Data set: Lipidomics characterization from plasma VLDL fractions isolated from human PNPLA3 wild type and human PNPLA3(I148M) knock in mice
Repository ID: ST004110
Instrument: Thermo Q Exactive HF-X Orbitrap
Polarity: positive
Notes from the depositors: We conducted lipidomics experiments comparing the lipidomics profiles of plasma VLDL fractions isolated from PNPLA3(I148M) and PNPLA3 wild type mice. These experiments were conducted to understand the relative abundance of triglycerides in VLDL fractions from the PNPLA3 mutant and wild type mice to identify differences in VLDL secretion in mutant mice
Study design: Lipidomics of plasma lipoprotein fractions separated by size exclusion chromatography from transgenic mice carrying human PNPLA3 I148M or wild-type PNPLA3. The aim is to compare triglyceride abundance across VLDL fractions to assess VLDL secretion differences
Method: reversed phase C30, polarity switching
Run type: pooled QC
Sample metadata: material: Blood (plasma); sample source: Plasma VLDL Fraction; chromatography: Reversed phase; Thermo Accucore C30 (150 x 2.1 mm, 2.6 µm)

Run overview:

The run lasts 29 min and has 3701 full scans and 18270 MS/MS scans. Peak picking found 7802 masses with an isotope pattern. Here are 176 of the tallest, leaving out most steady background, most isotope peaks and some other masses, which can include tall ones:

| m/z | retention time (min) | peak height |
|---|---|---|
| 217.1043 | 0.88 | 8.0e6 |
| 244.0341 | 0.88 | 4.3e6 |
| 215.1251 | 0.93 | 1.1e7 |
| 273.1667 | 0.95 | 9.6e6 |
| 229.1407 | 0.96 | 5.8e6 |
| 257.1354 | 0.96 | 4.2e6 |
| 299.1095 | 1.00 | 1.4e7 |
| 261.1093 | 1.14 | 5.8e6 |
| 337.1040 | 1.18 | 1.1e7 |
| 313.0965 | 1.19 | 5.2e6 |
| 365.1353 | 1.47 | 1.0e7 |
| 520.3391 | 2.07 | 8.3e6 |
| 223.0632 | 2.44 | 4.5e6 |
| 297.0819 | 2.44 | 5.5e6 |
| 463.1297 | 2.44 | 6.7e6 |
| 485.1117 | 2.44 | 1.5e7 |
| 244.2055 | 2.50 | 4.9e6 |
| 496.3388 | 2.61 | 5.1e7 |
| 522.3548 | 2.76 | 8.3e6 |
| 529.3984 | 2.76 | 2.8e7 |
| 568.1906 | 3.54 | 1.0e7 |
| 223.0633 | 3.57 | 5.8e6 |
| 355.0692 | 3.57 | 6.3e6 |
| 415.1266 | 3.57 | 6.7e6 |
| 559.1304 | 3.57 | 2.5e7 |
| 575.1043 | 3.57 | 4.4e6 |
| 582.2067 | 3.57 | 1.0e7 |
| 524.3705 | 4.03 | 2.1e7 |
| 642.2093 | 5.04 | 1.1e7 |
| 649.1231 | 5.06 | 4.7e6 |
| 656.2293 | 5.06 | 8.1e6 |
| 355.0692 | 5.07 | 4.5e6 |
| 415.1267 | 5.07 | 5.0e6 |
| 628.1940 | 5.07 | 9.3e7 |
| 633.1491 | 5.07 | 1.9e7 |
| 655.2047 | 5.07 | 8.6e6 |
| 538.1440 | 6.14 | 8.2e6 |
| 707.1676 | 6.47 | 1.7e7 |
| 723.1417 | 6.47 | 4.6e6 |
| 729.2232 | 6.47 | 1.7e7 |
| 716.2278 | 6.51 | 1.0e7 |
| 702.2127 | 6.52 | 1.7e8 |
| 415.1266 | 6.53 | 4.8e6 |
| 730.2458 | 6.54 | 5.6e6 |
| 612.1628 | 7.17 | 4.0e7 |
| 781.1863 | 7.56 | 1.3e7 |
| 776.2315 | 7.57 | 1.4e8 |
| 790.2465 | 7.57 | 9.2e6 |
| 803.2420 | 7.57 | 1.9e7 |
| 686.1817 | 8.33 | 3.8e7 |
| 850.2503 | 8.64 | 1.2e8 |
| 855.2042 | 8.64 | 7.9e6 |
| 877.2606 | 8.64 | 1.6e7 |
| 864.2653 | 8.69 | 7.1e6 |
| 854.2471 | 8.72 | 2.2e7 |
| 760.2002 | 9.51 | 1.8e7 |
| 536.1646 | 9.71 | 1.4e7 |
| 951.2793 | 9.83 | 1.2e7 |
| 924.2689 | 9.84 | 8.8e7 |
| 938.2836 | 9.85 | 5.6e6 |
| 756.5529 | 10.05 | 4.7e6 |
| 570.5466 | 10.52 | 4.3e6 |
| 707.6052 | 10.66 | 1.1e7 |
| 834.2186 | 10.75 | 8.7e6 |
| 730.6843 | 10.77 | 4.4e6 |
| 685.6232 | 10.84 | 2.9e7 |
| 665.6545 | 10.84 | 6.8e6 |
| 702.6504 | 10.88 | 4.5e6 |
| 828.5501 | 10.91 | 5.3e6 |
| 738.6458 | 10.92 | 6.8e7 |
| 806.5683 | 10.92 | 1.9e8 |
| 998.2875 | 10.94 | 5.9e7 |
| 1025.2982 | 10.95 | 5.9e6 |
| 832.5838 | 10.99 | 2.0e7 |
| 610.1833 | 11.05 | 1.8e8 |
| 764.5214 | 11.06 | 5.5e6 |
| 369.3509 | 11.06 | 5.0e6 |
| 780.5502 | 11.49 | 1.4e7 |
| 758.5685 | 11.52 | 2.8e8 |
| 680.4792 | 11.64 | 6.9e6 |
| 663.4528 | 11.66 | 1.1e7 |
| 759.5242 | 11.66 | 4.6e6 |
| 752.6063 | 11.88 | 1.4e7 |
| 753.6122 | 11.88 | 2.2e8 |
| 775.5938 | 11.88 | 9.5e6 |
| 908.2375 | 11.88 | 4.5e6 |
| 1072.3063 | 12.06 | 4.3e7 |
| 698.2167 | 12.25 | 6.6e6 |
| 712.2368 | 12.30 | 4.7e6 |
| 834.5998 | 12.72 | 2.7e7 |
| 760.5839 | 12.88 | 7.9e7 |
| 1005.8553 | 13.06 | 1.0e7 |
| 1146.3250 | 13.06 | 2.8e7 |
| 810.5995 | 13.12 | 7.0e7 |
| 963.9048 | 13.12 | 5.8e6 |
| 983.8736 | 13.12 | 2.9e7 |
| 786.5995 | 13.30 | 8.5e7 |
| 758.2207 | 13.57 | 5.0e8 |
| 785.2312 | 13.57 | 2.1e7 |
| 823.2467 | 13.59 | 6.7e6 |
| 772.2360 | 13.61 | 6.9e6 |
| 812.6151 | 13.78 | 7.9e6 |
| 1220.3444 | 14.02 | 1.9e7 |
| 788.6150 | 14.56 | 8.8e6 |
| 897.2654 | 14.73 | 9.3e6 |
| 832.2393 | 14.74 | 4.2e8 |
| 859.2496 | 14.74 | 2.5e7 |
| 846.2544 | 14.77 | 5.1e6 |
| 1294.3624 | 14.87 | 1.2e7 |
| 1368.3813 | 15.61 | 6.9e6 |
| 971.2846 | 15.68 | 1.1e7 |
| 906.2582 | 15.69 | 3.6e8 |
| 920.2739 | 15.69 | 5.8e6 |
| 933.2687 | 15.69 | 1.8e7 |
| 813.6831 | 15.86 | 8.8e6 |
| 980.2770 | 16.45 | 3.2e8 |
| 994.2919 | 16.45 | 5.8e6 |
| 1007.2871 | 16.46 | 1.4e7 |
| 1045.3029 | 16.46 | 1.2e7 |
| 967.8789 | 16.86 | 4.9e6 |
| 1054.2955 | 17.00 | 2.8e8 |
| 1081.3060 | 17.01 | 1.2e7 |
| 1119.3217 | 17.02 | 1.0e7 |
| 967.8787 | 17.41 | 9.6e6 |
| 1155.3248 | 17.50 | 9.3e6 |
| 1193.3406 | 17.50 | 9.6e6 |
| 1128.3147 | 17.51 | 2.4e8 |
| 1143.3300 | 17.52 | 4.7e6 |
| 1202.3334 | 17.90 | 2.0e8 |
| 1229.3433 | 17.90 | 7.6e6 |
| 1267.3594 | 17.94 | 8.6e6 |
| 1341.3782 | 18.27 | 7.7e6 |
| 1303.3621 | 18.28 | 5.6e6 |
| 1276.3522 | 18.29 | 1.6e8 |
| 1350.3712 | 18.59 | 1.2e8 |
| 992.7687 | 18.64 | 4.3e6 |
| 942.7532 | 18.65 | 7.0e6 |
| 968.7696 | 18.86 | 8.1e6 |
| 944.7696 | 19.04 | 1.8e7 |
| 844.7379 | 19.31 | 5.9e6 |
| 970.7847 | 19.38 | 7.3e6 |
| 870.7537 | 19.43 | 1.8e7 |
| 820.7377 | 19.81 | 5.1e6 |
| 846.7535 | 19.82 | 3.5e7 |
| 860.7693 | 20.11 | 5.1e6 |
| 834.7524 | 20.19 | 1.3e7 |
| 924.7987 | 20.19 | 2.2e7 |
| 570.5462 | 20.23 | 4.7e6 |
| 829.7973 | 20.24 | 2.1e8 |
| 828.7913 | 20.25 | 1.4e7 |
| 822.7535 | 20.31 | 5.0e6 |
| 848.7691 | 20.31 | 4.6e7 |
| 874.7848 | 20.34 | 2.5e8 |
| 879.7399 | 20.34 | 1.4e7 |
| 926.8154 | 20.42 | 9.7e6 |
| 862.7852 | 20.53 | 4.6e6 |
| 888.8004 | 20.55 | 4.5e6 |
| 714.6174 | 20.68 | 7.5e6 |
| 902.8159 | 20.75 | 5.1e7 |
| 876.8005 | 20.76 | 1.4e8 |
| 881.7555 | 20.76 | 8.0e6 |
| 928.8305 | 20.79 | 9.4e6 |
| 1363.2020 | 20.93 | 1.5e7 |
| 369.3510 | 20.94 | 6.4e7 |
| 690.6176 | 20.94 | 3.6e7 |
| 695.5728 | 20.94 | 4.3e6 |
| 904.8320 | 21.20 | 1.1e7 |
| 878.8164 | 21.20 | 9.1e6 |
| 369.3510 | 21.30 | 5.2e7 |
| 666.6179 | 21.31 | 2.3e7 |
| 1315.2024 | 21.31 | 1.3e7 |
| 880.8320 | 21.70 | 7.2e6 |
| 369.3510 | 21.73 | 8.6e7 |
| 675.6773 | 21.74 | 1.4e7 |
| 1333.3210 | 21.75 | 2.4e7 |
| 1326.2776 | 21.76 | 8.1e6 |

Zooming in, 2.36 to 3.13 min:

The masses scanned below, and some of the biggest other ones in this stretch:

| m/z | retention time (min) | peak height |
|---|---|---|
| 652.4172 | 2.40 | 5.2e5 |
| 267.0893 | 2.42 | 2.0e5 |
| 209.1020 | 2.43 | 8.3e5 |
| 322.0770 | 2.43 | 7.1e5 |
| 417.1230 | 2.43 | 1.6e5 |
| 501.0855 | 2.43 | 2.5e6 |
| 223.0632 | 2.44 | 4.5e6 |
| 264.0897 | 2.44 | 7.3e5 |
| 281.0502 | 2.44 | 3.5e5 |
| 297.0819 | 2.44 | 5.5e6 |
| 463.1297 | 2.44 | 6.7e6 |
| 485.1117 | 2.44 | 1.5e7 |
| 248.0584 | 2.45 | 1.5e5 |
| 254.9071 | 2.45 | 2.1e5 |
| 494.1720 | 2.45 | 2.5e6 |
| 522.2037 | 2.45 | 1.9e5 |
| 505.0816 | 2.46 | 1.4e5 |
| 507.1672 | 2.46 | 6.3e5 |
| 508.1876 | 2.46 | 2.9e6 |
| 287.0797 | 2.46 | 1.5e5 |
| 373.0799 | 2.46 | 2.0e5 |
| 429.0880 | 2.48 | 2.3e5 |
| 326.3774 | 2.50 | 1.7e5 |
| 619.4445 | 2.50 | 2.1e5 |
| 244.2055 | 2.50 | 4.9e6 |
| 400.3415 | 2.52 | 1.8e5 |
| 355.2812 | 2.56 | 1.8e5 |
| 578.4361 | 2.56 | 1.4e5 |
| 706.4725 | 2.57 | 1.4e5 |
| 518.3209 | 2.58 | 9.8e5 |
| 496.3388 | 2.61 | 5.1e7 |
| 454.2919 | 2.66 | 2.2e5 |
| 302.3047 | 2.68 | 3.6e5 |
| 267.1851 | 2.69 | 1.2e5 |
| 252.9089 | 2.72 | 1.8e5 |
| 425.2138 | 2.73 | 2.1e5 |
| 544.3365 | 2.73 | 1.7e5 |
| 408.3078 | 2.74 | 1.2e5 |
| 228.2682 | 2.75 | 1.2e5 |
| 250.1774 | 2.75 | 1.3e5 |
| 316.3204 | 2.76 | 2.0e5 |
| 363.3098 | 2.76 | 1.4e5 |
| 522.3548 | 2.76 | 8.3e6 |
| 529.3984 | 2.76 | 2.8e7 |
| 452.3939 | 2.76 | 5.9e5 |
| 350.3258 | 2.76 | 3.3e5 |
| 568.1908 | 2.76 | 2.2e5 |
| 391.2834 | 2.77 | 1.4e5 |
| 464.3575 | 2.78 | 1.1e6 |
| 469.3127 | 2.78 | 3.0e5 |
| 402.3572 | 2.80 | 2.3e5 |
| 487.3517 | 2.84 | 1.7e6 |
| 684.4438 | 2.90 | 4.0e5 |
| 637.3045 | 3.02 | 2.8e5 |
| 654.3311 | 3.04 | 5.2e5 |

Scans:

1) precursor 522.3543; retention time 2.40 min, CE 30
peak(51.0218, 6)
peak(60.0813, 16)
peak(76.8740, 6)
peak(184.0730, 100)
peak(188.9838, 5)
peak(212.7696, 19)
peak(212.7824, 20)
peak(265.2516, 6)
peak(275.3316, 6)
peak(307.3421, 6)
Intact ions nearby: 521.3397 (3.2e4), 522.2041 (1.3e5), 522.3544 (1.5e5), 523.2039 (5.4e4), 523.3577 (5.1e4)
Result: Ion formula probably C26H53NO7P+. (p = 0.77)

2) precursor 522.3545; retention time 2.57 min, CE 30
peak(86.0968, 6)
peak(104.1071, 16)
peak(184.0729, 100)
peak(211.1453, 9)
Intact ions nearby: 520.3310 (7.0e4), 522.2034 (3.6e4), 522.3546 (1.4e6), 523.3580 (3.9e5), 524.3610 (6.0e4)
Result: LPC 18:1, C26H52NO7P, [M+H]+; lysophosphatidylcholine by its class-specific fragments.

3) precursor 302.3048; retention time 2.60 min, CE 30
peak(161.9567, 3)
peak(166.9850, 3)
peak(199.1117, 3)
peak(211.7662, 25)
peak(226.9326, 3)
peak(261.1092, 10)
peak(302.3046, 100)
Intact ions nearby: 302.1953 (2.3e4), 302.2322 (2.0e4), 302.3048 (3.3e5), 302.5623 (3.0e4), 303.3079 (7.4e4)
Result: Ion formula probably C18H40NO2+.

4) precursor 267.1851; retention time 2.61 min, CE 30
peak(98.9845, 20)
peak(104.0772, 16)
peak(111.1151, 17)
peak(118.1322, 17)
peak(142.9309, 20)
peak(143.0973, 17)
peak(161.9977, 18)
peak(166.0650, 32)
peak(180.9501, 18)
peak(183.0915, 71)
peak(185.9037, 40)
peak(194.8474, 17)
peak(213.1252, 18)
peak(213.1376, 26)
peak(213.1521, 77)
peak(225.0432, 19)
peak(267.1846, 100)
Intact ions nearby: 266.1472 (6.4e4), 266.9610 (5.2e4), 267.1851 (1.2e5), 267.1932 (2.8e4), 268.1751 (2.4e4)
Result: Ion formula probably C18H23N2+.

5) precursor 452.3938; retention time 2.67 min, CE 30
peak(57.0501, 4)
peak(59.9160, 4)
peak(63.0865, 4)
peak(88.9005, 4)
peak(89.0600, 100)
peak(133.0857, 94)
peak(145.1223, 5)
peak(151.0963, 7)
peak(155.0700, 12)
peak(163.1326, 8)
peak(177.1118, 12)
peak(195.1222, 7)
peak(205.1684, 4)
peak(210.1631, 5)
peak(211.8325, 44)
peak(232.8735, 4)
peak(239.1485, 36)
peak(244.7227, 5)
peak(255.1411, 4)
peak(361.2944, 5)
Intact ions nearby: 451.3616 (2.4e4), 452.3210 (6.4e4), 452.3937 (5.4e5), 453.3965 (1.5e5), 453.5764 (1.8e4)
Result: Tentatively CCCCCCCCCCCCCCOCCOCCOCCOCCOCCO or a related isomer (C24H50O6, [M+NH4]+). (p = 0.52). Class: Organooxygen compounds.
Candidates for C24H50O6 [M+NH4]+, with the chance of each: CCCCCCCCCCCCCCOCCOCCOCCOCCOCCO (0.42); not listed (0.58)

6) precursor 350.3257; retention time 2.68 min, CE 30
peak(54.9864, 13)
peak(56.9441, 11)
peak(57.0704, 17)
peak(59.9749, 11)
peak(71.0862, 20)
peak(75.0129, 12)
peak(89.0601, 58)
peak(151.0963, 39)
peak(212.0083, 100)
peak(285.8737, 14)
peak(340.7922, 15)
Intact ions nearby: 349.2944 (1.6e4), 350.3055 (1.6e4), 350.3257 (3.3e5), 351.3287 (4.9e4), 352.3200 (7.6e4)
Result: Ion formula probably C19H44NO4+. Much of the strong signal is not assigned to this ion.

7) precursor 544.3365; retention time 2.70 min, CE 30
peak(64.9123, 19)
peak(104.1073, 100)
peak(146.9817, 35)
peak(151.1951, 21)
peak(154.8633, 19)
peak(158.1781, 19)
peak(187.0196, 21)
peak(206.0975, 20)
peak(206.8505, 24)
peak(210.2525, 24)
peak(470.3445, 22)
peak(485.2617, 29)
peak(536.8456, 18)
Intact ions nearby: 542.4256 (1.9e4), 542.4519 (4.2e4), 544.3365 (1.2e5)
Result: Appears at about the same time as scan 2, and the two masses fit one molecule, C26H52NO7P, as [M+H]+ there and [M+Na]+ here. Probably LPC 18:1, C26H52NO7P, as [M+Na]+.

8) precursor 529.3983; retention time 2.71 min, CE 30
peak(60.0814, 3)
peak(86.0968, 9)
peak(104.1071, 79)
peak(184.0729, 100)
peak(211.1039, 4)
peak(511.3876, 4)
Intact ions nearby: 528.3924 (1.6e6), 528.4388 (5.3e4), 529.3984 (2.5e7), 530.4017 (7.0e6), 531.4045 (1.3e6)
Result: Small ions: 104.1071 C5H14NO+, 86.0968 C5H12N+. Ranked ion formulas (unconfirmed): C32H53N2O4+, score 0.56; C25H58N2O7P+, score 0.11. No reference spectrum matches.

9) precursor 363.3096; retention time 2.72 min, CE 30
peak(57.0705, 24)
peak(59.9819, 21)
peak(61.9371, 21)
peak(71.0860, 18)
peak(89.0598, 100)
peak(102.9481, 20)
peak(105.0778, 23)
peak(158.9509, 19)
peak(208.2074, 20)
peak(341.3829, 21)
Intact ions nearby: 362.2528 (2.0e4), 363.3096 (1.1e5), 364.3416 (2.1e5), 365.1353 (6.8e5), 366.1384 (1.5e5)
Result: Tentatively 3,6,9,12-Tetraoxatetracosan-1-ol, CCCCCCCCCCCCOCCOCCOCCOCCO or a related isomer (C20H42O5, [M+H]+). Much of the strong signal is not assigned to this ion.

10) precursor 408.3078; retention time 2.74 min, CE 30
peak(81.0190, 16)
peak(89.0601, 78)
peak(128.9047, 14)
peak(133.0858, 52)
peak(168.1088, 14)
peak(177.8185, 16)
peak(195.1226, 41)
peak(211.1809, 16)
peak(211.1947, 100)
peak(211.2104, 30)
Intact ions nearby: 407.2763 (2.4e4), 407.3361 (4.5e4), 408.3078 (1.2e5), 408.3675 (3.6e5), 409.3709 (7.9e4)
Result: Small ions: 133.0858 C6H13O3+, 89.0601 C4H9O2+. No formula scored well. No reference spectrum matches. The spectrum may be mixed.

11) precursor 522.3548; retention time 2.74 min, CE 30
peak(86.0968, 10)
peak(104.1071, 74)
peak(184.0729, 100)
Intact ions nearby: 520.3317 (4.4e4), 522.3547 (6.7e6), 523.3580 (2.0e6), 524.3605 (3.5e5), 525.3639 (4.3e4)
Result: Level 3: LPC 18:1 | C26H52NO7P | [M+H]+. Double-bond position and branching are not determined.

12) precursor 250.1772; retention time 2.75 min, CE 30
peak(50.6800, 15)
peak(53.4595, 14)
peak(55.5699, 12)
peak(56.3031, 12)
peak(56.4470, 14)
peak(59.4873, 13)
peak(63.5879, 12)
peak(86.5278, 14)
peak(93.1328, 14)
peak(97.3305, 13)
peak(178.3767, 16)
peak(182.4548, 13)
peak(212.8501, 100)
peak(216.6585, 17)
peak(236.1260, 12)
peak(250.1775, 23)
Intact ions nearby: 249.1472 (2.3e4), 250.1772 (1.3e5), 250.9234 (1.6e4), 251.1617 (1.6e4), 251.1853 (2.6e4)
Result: Composition C13H25NNaO2+; not identified further. Another ion of the same compound would help confirm this. Much of the strong signal is not assigned to this ion.

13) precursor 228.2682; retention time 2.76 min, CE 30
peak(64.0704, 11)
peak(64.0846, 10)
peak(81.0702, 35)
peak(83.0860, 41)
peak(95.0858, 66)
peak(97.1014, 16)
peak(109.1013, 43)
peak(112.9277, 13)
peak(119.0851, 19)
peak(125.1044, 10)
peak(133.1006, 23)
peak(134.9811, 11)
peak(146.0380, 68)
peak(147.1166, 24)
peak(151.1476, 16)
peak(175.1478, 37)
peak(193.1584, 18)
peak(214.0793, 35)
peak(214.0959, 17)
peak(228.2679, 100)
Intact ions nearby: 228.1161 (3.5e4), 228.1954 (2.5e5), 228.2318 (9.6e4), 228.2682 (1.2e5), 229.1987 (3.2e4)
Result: Ion formula probably C15H34N+. This spectrum alone may not be enough to confirm it. The spectrum may be mixed.

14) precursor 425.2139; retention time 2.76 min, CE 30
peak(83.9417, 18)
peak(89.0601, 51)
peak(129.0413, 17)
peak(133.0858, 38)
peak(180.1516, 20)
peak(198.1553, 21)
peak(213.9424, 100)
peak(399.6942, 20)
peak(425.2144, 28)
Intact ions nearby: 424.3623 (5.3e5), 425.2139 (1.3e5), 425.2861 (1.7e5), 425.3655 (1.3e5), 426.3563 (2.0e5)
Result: Small ions: 133.0858 C6H13O3+, 89.0601 C4H9O2+. No formula scored well. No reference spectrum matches. The spectrum may be mixed.

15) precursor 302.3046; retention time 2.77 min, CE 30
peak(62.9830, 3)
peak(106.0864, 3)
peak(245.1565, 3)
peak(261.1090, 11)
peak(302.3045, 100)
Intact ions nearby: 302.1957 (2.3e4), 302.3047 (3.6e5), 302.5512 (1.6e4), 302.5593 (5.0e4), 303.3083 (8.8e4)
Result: Ion formula probably C18H40NO2+. A better scan would help confirm this.

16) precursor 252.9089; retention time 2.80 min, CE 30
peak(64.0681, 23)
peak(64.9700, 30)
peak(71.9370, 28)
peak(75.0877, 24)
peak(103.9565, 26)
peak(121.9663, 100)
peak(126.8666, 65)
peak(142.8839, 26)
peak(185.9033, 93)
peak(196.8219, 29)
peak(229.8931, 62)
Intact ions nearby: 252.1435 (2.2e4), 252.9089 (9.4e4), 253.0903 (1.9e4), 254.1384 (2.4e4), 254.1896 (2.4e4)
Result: Reads as inorganic or metal-containing ion. (p = 0.80)

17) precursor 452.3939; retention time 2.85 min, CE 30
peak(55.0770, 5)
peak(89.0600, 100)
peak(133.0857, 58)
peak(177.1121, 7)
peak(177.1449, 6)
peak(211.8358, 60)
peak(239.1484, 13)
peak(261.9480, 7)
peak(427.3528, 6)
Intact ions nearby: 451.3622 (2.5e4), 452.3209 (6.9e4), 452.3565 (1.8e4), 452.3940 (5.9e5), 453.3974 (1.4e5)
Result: Ion C24H54NO6+, likely [M+NH4]+ of C24H50O6; structure open. (p = 0.93) Class: Organooxygen compounds.

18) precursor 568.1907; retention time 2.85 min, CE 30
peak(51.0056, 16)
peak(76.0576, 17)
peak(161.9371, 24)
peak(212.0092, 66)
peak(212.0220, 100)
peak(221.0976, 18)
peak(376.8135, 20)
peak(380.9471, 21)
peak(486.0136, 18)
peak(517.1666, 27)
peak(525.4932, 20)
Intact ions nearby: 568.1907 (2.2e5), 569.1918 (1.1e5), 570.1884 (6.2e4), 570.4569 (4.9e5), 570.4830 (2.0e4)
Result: Reads as siloxane background ion. A better scan would help confirm this. (p = 0.93)

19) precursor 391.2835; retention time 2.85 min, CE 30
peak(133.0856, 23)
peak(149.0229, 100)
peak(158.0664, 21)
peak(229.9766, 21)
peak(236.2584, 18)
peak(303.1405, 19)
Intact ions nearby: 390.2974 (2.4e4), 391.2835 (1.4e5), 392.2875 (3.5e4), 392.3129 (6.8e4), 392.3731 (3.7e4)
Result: Composition C24H39O4+; not identified further. (p = 0.95). Class: Benzene and substituted derivatives.
Candidates for C24H38O4 [M+H]+, with the chance of each: Diisooctyl phthalate, CC(C)CCCCCOC(=O)c1ccccc1C(=O)OCCCCCC(C)C (0.05); Dioctyl Phthalate, CCCCCCCCOC(=O)c1ccccc1C(=O)OCCCCCCCC (0.04); Di-n-2-propylpentylphthalate, CCCC(CCC)COC(=O)c1ccccc1C(=O)OCC(CCC)CCC (0.03); not listed (0.88)

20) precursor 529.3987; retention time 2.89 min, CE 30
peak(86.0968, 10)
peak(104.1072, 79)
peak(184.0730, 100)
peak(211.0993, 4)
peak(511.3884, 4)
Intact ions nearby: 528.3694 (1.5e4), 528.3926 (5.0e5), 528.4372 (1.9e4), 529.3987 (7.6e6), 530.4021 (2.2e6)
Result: Small ions: 104.1072 C5H14NO+, 86.0968 C5H12N+. Ranked ion formulas (unconfirmed): C32H53N2O4+, score 0.83. If right, neutral C32H52N2O4, [M+H]+. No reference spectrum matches.

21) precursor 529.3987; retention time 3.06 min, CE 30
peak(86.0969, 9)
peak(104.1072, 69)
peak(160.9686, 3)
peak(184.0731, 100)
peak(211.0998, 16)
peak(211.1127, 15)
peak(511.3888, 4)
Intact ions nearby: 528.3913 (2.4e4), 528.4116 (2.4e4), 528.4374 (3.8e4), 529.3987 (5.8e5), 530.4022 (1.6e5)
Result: Small ions: 104.1072 C5H14NO+, 86.0969 C5H12N+. Ranked ion formulas (unconfirmed): C32H53N2O4+, score 0.87. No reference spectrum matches.

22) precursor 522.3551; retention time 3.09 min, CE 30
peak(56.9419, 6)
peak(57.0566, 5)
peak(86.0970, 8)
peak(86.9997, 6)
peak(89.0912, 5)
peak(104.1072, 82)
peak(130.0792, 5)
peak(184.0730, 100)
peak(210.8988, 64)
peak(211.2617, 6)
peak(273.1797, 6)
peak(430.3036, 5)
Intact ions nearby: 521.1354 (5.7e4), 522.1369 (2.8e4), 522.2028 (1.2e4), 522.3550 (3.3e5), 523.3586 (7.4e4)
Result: [M+H]+ of LPC 18:1, C26H52NO7P (rule-based lipid annotation). The chain is known only by its carbons and double bonds.

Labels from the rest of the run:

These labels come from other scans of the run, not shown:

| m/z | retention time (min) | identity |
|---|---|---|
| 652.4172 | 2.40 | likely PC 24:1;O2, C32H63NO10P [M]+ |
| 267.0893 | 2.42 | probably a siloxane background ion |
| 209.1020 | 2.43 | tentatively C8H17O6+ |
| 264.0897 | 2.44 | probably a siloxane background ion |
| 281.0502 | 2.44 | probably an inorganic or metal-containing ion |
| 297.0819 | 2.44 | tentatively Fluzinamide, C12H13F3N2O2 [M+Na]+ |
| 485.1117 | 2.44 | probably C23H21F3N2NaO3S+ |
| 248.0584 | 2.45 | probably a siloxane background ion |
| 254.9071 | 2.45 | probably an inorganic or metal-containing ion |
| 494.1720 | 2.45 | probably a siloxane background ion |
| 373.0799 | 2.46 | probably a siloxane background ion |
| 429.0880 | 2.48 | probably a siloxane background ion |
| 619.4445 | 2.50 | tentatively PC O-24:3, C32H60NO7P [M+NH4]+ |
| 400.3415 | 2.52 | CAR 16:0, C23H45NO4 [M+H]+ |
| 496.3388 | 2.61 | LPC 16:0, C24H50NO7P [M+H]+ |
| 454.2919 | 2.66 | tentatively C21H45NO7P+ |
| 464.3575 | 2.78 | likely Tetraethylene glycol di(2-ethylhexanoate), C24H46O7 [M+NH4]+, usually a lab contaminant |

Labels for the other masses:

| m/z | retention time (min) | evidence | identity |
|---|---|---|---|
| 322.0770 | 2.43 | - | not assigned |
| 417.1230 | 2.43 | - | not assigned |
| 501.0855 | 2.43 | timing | probably [M+K]+ of the molecule that gives 485.1117 (C23H21F3N2O3S) |
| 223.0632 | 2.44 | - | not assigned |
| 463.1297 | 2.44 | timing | probably [M+H]+ of the molecule that gives 485.1117 (C23H21F3N2O3S) |
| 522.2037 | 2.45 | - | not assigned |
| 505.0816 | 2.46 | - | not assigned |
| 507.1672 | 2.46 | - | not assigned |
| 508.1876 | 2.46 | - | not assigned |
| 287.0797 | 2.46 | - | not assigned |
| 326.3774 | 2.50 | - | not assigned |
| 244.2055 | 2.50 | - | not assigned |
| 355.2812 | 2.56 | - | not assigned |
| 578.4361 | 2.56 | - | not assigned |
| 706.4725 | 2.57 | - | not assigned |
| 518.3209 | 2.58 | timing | probably [M+Na]+ of the molecule that gives 496.3388 (LPC 16:0) |
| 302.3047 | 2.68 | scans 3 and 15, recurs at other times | tentatively C18H40NO2+ (perhaps background, or a peak's tail) |
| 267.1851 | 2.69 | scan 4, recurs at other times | tentatively C18H23N2+ (perhaps background, or a peak's tail) |
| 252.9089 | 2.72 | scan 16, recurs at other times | probably an inorganic or metal-containing ion (perhaps background, or a peak's tail) |
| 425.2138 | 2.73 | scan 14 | not assigned |
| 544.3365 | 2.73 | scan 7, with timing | probably [M+Na]+ of the molecule that gives 522.3548 (LPC 18:1) |
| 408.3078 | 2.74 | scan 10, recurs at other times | not assigned (perhaps background, or a peak's tail) |
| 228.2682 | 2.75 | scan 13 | tentatively C15H34N+ (the spectrum may be mixed) |
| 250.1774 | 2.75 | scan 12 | probably C13H25NNaO2+ (the spectrum may be mixed) |
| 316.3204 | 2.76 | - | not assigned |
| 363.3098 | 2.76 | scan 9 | tentatively 3,6,9,12-Tetraoxatetracosan-1-ol or an isomer, C20H42O5 [M+H]+ (the spectrum may be mixed), usually a lab contaminant |
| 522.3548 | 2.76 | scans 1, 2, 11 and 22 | LPC 18:1, C26H52NO7P [M+H]+ |
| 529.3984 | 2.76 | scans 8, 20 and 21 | not assigned |
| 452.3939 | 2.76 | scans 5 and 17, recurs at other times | tentatively CCCCCCCCCCCCCCOCCOCCOCCOCCOCCO or an isomer, C24H50O6 [M+NH4]+, usually a lab contaminant (perhaps background, or a peak's tail) |
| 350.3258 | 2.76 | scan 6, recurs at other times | tentatively C19H44NO4+ (the spectrum may be mixed) (perhaps background, or a peak's tail) |
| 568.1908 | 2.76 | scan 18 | probably a siloxane background ion |
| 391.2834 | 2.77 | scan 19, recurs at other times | C24H39O4+ (perhaps background, or a peak's tail) |
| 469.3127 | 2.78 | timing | probably [M+Na]+ of the molecule that gives 464.3575 (likely Tetraethylene glycol di(2-ethylhexanoate)), usually a lab contaminant |
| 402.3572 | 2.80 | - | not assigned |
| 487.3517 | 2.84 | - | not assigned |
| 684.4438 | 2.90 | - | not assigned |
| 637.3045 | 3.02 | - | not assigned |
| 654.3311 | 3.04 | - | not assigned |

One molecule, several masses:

- At 2.44 min, 3 masses probably come from one molecule, C23H21F3N2O3S: 485.1117 [M+Na]+, 463.1297 [M+H]+ and 501.0855 [M+K]+.
- At 2.61 min, 2 masses probably come from one molecule, LPC 16:0 (C24H50NO7P): 496.3388 [M+H]+ and 518.3209 [M+Na]+.
- At 2.76 min, 2 masses probably come from one molecule, LPC 18:1 (C26H52NO7P): 522.3548 [M+H]+ and 544.3365 [M+Na]+.
- At 2.78 min, 2 masses probably come from one molecule, likely Tetraethylene glycol di(2-ethylhexanoate) (C24H46O7), usually a lab contaminant: 464.3575 [M+NH4]+ and 469.3127 [M+Na]+.